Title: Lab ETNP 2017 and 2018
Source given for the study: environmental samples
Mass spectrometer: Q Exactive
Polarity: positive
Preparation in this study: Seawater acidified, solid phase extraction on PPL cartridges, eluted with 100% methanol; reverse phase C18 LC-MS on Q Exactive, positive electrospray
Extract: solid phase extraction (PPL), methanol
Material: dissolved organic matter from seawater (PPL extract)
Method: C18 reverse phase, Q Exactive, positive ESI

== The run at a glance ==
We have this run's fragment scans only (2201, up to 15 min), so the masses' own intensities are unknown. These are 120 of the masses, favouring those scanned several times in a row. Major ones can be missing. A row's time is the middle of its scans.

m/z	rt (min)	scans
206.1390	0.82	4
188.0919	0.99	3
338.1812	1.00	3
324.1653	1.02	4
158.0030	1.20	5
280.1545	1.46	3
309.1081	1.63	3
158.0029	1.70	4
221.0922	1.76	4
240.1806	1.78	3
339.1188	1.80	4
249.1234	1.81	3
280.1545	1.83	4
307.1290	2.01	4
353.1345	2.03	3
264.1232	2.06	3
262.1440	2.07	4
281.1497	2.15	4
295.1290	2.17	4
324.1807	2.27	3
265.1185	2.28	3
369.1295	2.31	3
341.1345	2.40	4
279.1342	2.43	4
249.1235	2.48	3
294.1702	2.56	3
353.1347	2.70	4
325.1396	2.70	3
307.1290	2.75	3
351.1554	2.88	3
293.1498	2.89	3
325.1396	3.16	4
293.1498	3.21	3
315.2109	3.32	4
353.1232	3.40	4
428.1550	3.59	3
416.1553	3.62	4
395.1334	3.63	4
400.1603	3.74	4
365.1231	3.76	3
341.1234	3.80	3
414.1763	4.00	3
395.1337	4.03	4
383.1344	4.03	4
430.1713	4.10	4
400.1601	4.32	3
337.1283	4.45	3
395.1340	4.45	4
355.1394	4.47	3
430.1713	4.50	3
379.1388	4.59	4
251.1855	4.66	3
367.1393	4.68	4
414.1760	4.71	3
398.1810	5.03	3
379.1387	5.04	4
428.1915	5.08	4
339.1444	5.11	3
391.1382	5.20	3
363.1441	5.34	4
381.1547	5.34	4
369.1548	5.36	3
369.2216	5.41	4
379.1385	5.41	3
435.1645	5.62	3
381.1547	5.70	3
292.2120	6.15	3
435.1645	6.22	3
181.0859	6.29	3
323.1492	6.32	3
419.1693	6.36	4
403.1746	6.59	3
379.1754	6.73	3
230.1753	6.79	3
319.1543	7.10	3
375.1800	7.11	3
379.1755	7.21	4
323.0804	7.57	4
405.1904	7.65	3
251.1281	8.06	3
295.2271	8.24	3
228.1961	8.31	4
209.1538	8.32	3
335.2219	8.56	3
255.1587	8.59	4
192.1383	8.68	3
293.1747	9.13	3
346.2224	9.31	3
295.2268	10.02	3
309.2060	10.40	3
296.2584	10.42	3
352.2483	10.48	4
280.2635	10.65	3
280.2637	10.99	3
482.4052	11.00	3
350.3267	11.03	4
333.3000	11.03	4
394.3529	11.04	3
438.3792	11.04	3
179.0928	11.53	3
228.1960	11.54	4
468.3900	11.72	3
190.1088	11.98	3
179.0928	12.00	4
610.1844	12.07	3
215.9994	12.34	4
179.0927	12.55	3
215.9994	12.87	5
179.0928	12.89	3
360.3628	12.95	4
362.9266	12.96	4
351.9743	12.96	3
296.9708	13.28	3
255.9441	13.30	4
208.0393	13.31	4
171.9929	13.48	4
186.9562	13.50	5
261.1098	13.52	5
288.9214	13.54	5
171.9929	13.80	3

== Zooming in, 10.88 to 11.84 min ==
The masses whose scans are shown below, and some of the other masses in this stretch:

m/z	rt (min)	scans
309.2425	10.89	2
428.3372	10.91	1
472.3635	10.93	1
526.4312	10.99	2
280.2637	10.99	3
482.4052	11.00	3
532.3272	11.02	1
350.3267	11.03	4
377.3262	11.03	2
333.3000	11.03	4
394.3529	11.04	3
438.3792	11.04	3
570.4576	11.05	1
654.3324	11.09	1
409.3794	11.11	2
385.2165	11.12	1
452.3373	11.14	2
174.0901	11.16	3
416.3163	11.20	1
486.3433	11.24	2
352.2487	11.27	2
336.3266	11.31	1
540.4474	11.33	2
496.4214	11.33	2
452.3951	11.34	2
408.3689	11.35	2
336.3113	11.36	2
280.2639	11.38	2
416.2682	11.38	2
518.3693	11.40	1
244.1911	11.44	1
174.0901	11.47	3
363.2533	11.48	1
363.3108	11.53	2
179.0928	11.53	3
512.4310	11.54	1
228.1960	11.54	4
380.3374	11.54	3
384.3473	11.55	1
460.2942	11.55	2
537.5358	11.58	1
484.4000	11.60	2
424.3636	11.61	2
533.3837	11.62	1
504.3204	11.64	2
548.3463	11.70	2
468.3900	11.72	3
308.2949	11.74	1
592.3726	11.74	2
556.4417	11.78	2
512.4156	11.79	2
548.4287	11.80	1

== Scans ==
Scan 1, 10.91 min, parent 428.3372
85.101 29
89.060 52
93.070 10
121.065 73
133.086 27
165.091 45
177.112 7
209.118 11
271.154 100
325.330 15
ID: Likely formula C24H42O5 ([M+NH4]+, ion C24H46NO5+). (p = 0.96).
Fragment ions: m/z 271.154 C14H23O5+; m/z 209.118 C12H17O3+; m/z 165.091 C10H13O2+; m/z 121.065 C8H9O+; m/z 93.070 C7H9+; m/z 85.101 C6H13+

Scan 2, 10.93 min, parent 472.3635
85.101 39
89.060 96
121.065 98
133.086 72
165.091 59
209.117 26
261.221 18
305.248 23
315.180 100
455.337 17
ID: Ion formula C26H50NO6+; adduct and structure open. (p = 1.00).
Fragment ions: m/z 455.337 C26H47O6+ loss of NH3; m/z 315.180 C16H27O6+; m/z 209.117 C12H17O3+; m/z 165.091 C10H13O2+; m/z 121.065 C8H9O+; m/z 85.101 C6H13+

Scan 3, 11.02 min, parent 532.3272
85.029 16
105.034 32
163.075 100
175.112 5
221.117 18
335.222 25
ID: Ion formula C30H46NO7+; adduct and structure open. (p = 0.98).
Fragment ions: m/z 335.222 C20H31O4+; m/z 221.117 C13H17O3+; m/z 175.112 C12H15O+; m/z 163.075 C10H11O2+; m/z 105.034 C7H5O+; m/z 85.029 C4H5O2+

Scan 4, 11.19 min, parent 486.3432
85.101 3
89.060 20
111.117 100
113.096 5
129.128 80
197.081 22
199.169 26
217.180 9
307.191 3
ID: Tentative formulas, best first: C26H48NO7+, score 0.76. Under C26H48NO7+: peaks explained: 217.180 C12H25O3+, 199.169 C12H23O2+, 197.081 C10H13O4+, 129.128 C8H17O+, 113.096 C7H13O+, 111.117 C8H15+. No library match.

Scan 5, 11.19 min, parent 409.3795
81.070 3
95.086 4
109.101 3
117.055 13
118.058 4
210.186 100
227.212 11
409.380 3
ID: Best ion formula, uncertain: C25H49N2O2+. (p = 0.69).
Fragment ions: m/z 409.380 precursor; m/z 227.212 C13H27N2O+; m/z 210.186 C13H24NO+

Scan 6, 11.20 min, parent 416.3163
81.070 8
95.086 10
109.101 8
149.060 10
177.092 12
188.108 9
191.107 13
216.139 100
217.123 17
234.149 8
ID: Ion formula C26H42NO3+; adduct and structure open. (p = 0.98).
Fragment ions: m/z 234.149 C14H20NO2+; m/z 217.123 C14H17O2+; m/z 216.139 C14H18NO+; m/z 191.107 C12H15O2+; m/z 188.108 C12H14NO+; m/z 177.092 C11H13O2+; m/z 149.060 C9H9O2+; m/z 109.101 C8H13+; m/z 95.086 C7H11+; m/z 81.070 C6H9+

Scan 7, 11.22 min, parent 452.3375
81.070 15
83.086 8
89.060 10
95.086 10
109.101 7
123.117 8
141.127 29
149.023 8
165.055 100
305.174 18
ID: Likely formula C26H42O5 ([M+NH4]+, ion C26H46NO5+). (p = 0.83).
Fragment ions: m/z 165.055 C9H9O3+; m/z 149.023 C8H5O3+; m/z 141.127 C9H17O+; m/z 123.117 C9H15+; m/z 109.101 C8H13+; m/z 95.086 C7H11+; m/z 83.086 C6H11+; m/z 81.070 C6H9+

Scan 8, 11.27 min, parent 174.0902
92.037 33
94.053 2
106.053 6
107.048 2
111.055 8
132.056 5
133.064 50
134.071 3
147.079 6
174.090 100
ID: Neutral losses: HCN to 147.079. By mass alone: 134.071 C7H8N3+, 132.056 C7H6N3+. No formula scored well. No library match.

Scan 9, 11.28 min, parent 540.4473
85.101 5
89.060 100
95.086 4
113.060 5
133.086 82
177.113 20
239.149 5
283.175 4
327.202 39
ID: [M+NH4]+ of C28H58O8; a weak lead is CCCCCCCCCCCCCCOCCOCCOCCOCCOCCOCCOCCO or something close to it. (p = 0.59). Class: Organooxygen compounds.
Fragment ions: m/z 327.202 C14H31O8+; m/z 283.175 C12H27O7+; m/z 239.149 C10H23O6+; m/z 113.060 C6H9O2+; m/z 95.086 C7H11+; m/z 85.101 C6H13+

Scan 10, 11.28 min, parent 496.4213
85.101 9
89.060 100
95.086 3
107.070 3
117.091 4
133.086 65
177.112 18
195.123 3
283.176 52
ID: Likely formula C26H54O7 ([M+NH4]+, ion C26H58NO7+). (p = 0.90).
Fragment ions: m/z 283.176 C12H27O7+; m/z 85.101 C6H13+

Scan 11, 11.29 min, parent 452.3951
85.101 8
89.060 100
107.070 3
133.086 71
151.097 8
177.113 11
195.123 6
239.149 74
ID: Likely CCCCCCCCCCCCCCOCCOCCOCCOCCOCCO or a close isomer (C24H50O6, [M+NH4]+). (p = 0.74).
Fragment ions: m/z 239.149 C10H23O6+; m/z 195.123 C8H19O5+; m/z 151.097 C6H15O4+; m/z 85.101 C6H13+

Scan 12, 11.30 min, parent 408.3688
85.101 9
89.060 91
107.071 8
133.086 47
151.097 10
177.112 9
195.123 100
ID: [M+NH4]+ of C22H46O5; a weak lead is 2-[2-[2-(2-tetradecoxyethoxy)ethoxy]ethoxy]ethanol, CCCCCCCCCCCCCCOCCOCCOCCOCCO or something close to it. (p = 0.64). Class: Organooxygen compounds.
Fragment ions: m/z 195.123 C8H19O5+; m/z 151.097 C6H15O4+; m/z 107.071 C4H11O3+; m/z 85.101 C6H13+

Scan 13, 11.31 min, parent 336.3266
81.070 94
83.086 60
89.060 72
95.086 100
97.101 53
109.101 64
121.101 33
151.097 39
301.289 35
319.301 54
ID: Best ion formula, uncertain: C22H42NO+. (p = 0.87).
Fragment ions: m/z 301.289 C22H37+ loss of H2O + NH3; m/z 121.101 C9H13+; m/z 109.101 C8H13+; m/z 97.101 C7H13+; m/z 95.086 C7H11+; m/z 83.086 C6H11+; m/z 81.070 C6H9+

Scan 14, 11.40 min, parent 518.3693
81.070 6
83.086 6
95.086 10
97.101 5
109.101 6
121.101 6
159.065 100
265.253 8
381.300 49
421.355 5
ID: Likely formula C27H48O8 ([M+NH4]+, ion C27H52NO8+). (p = 0.98).
Fragment ions: m/z 381.300 C23H41O4+; m/z 265.253 C18H33O+; m/z 159.065 C7H11O4+; m/z 121.101 C9H13+; m/z 109.101 C8H13+; m/z 97.101 C7H13+; m/z 95.086 C7H11+; m/z 83.086 C6H11+; m/z 81.070 C6H9+
Chance of each structure for C27H48O8 [M+NH4]+: 2,3-diacetyloxypropyl 12-acetyloxyoctadecanoate, CCCCCCC(CCCCCCCCCCC(=O)OCC(COC(C)=O)OC(C)=O)OC(C)=O (0.45); 1,3-diacetyloxypropan-2-yl 12-acetyloxyoctadecanoate, CCCCCCC(CCCCCCCCCCC(=O)OC(COC(C)=O)COC(C)=O)OC(C)=O (0.07); CCCCCCCC(CCCCCCCCCC(=O)OCC(COC(C)=O)OC(C)=O)OC(C)=O (0.06); 2,3-diacetyloxypropyl 9-acetyloxyoctadecanoate, CCCCCCCCCC(CCCCCCCC(=O)OCC(COC(C)=O)OC(C)=O)OC(C)=O (0.04); 1,3-diacetyloxypropan-2-yl 10-acetyloxyoctadecanoate, CCCCCCCCC(CCCCCCCCC(=O)OC(COC(C)=O)COC(C)=O)OC(C)=O (0.03); not listed (0.35)

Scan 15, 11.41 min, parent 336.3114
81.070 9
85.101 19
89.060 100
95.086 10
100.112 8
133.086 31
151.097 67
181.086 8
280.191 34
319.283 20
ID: [M+NH4]+ of C18H38O4; a weak lead is Triethylene Glycol Monododecyl Ether, CCCCCCCCCCCCOCCOCCOCCO or something close to it. (p = 0.57).
Fragment ions: m/z 151.097 C6H15O4+; m/z 95.086 C7H11+; m/z 85.101 C6H13+; m/z 81.070 C6H9+

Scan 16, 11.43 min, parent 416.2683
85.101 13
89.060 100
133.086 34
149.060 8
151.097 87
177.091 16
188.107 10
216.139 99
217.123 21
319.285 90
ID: Ion formula C18H42NO7S+; adduct and structure open. (p = 0.96). Class: Organic sulfuric acids and derivatives. This scan alone may not settle the call.
Fragment ions: m/z 319.285 C18H39O4+ loss of H3NO3S; m/z 217.123 C14H17O2+; m/z 216.139 C14H18NO+; m/z 188.107 C12H14NO+; m/z 177.091 C11H13O2+; m/z 151.097 C6H15O4+; m/z 149.060 C9H9O2+; m/z 133.086 C6H13O3+; m/z 89.060 C4H9O2+; m/z 85.101 C6H13+

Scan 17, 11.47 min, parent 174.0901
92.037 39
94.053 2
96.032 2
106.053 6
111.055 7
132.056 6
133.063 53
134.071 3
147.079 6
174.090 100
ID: Neutral losses: HCN to 147.079. By mass alone: 132.056 C7H6N3+. No formula scored well. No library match.

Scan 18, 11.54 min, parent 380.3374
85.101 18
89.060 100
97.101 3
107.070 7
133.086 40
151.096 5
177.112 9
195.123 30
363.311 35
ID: Likely 3,6,9,12-Tetraoxatetracosan-1-ol, CCCCCCCCCCCCOCCOCCOCCOCCO or a close isomer (C20H42O5, [M+NH4]+). (p = 0.83). Class: Organooxygen compounds.
Fragment ions: m/z 363.311 C20H43O5+ loss of NH3; m/z 195.123 C8H19O5+; m/z 151.096 C6H15O4+; m/z 107.070 C4H11O3+; m/z 85.101 C6H13+

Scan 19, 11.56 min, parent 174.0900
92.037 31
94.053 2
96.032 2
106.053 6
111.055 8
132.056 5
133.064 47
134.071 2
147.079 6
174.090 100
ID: Neutral losses: HCN to 147.079. By mass alone: 134.071 C7H8N3+, 132.056 C7H6N3+. No formula scored well. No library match.

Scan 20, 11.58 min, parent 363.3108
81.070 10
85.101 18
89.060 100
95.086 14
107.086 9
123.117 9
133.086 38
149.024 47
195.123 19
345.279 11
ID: Comes out with scan 18, and the two masses fit one molecule, C20H42O5, as [M+NH4]+ there and [M+H]+ here. [M+H]+ of C20H42O5; a weak lead is 3,6,9,12-Tetraoxatetracosan-1-ol, CCCCCCCCCCCCOCCOCCOCCOCCO or something close to it. This scan alone may not settle the call. (p = 0.55).
Fragment ions: m/z 195.123 C8H19O5+; m/z 123.117 C9H15+; m/z 107.086 C8H11+; m/z 95.086 C7H11+; m/z 85.101 C6H13+; m/z 81.070 C6H9+
Chance of each structure for C20H42O5 [M+H]+: 3,6,9,12-Tetraoxatetracosan-1-ol, CCCCCCCCCCCCOCCOCCOCCOCCO (0.27); 2-[2-[2-[2-(3-methylundecoxy)ethoxy]ethoxy]ethoxy]ethanol, CCCCCCCCC(C)CCOCCOCCOCCOCCO (0.03); not listed (0.70)

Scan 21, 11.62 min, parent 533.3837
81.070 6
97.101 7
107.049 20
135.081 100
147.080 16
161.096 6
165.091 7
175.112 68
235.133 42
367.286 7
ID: Best ion formula, uncertain: C32H53O6+. (p = 0.79).
Fragment ions: m/z 367.286 C22H39O4+; m/z 235.133 C14H19O3+; m/z 175.112 C12H15O+; m/z 165.091 C10H13O2+; m/z 161.096 C11H13O+; m/z 147.080 C10H11O+; m/z 135.081 C9H11O+; m/z 107.049 C7H7O+; m/z 97.101 C7H13+; m/z 81.070 C6H9+

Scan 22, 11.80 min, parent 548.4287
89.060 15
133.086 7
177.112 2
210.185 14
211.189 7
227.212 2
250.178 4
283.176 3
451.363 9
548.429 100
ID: Likely formula C31H59NO5 ([M+Na]+, ion C31H59NNaO5+). This ion alone may not settle the call. (p = 0.91).
Fragment ions: m/z 548.429 precursor; m/z 250.178 C13H25NNaO2+; m/z 210.185 C13H24NO+

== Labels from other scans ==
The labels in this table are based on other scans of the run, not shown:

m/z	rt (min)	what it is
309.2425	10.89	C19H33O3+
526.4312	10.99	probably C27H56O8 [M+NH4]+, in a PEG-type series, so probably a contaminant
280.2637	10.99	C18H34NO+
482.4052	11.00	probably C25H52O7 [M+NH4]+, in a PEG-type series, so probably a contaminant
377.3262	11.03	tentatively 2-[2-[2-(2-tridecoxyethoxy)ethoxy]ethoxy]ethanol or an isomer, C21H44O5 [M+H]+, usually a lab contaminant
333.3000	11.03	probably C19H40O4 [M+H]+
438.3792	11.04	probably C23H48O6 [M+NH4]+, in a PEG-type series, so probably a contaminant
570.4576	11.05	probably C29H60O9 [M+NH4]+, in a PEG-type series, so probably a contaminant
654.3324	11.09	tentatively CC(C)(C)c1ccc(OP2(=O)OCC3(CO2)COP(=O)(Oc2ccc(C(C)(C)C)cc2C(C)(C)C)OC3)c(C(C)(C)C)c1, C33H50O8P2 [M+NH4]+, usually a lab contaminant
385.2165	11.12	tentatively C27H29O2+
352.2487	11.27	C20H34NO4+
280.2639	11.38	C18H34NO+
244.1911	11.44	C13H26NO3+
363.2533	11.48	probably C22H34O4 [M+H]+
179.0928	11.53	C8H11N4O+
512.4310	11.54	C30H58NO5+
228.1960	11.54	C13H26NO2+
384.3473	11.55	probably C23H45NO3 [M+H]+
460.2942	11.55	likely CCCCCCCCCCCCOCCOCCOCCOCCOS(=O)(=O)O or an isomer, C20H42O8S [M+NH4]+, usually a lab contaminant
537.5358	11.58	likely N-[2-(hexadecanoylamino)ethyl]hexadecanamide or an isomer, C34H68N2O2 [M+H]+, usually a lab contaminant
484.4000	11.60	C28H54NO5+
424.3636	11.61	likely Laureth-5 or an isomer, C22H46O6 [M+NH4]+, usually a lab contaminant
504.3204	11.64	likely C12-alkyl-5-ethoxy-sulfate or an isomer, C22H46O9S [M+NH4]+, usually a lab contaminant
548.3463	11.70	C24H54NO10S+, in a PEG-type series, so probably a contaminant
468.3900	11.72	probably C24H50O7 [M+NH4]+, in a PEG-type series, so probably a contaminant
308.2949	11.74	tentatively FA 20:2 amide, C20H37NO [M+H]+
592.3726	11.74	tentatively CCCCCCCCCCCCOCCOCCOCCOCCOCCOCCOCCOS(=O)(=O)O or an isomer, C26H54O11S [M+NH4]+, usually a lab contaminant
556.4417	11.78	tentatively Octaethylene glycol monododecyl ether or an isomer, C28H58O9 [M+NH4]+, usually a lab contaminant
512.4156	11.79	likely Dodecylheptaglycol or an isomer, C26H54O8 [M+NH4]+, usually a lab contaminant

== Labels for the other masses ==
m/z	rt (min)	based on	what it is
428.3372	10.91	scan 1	probably C24H42O5 [M+NH4]+
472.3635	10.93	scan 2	C26H50NO6+
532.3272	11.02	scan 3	C30H46NO7+
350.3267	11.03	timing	probably [M+NH4]+ of the molecule that gives 333.3000 (C19H40O4)
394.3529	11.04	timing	probably [M+NH4]+ of the molecule that gives 377.3262 (C21H44O5), usually a lab contaminant
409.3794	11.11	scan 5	tentatively C25H49N2O2+
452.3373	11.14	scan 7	probably C26H42O5 [M+NH4]+
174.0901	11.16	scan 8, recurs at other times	unknown (perhaps background, or a peak's tail)
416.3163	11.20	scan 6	C26H42NO3+
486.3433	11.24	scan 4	unknown
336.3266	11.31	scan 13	tentatively C22H42NO+
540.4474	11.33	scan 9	tentatively CCCCCCCCCCCCCCOCCOCCOCCOCCOCCOCCOCCO or an isomer, C28H58O8 [M+NH4]+, usually a lab contaminant
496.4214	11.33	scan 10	probably C26H54O7 [M+NH4]+, in a PEG-type series, so probably a contaminant
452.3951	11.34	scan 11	likely CCCCCCCCCCCCCCOCCOCCOCCOCCOCCO or an isomer, C24H50O6 [M+NH4]+, usually a lab contaminant
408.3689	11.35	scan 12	tentatively 2-[2-[2-(2-tetradecoxyethoxy)ethoxy]ethoxy]ethanol or an isomer, C22H46O5 [M+NH4]+, usually a lab contaminant
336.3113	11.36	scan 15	tentatively Triethylene Glycol Monododecyl Ether or an isomer, C18H38O4 [M+NH4]+, usually a lab contaminant
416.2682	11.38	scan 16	probably C18H42NO7S+, in a PEG-type series, so probably a contaminant
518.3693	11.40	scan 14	probably C27H48O8 [M+NH4]+
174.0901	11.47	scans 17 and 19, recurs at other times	unknown (perhaps background, or a peak's tail)
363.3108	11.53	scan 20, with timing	probably [M+H]+ of the molecule that gives 380.3374 (likely 3,6,9,12-Tetraoxatetracosan-1-ol or an isomer), usually a lab contaminant
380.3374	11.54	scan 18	likely 3,6,9,12-Tetraoxatetracosan-1-ol or an isomer, C20H42O5 [M+NH4]+, usually a lab contaminant
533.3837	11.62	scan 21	tentatively C32H53O6+
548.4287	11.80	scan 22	probably C31H59NO5 [M+Na]+

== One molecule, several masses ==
- At 11.03 min, 2 masses probably come from one molecule, tentatively 2-[2-[2-(2-tridecoxyethoxy)ethoxy]ethoxy]ethanol or an isomer (C21H44O5), usually a lab contaminant: 377.3262 [M+H]+ and 394.3529 [M+NH4]+.
- At 11.03 min, 2 masses probably come from one molecule, C19H40O4: 333.3000 [M+H]+ and 350.3267 [M+NH4]+.
- At 11.54 min, 2 masses probably come from one molecule, likely 3,6,9,12-Tetraoxatetracosan-1-ol or an isomer (C20H42O5), usually a lab contaminant: 380.3374 [M+NH4]+ and 363.3108 [M+H]+.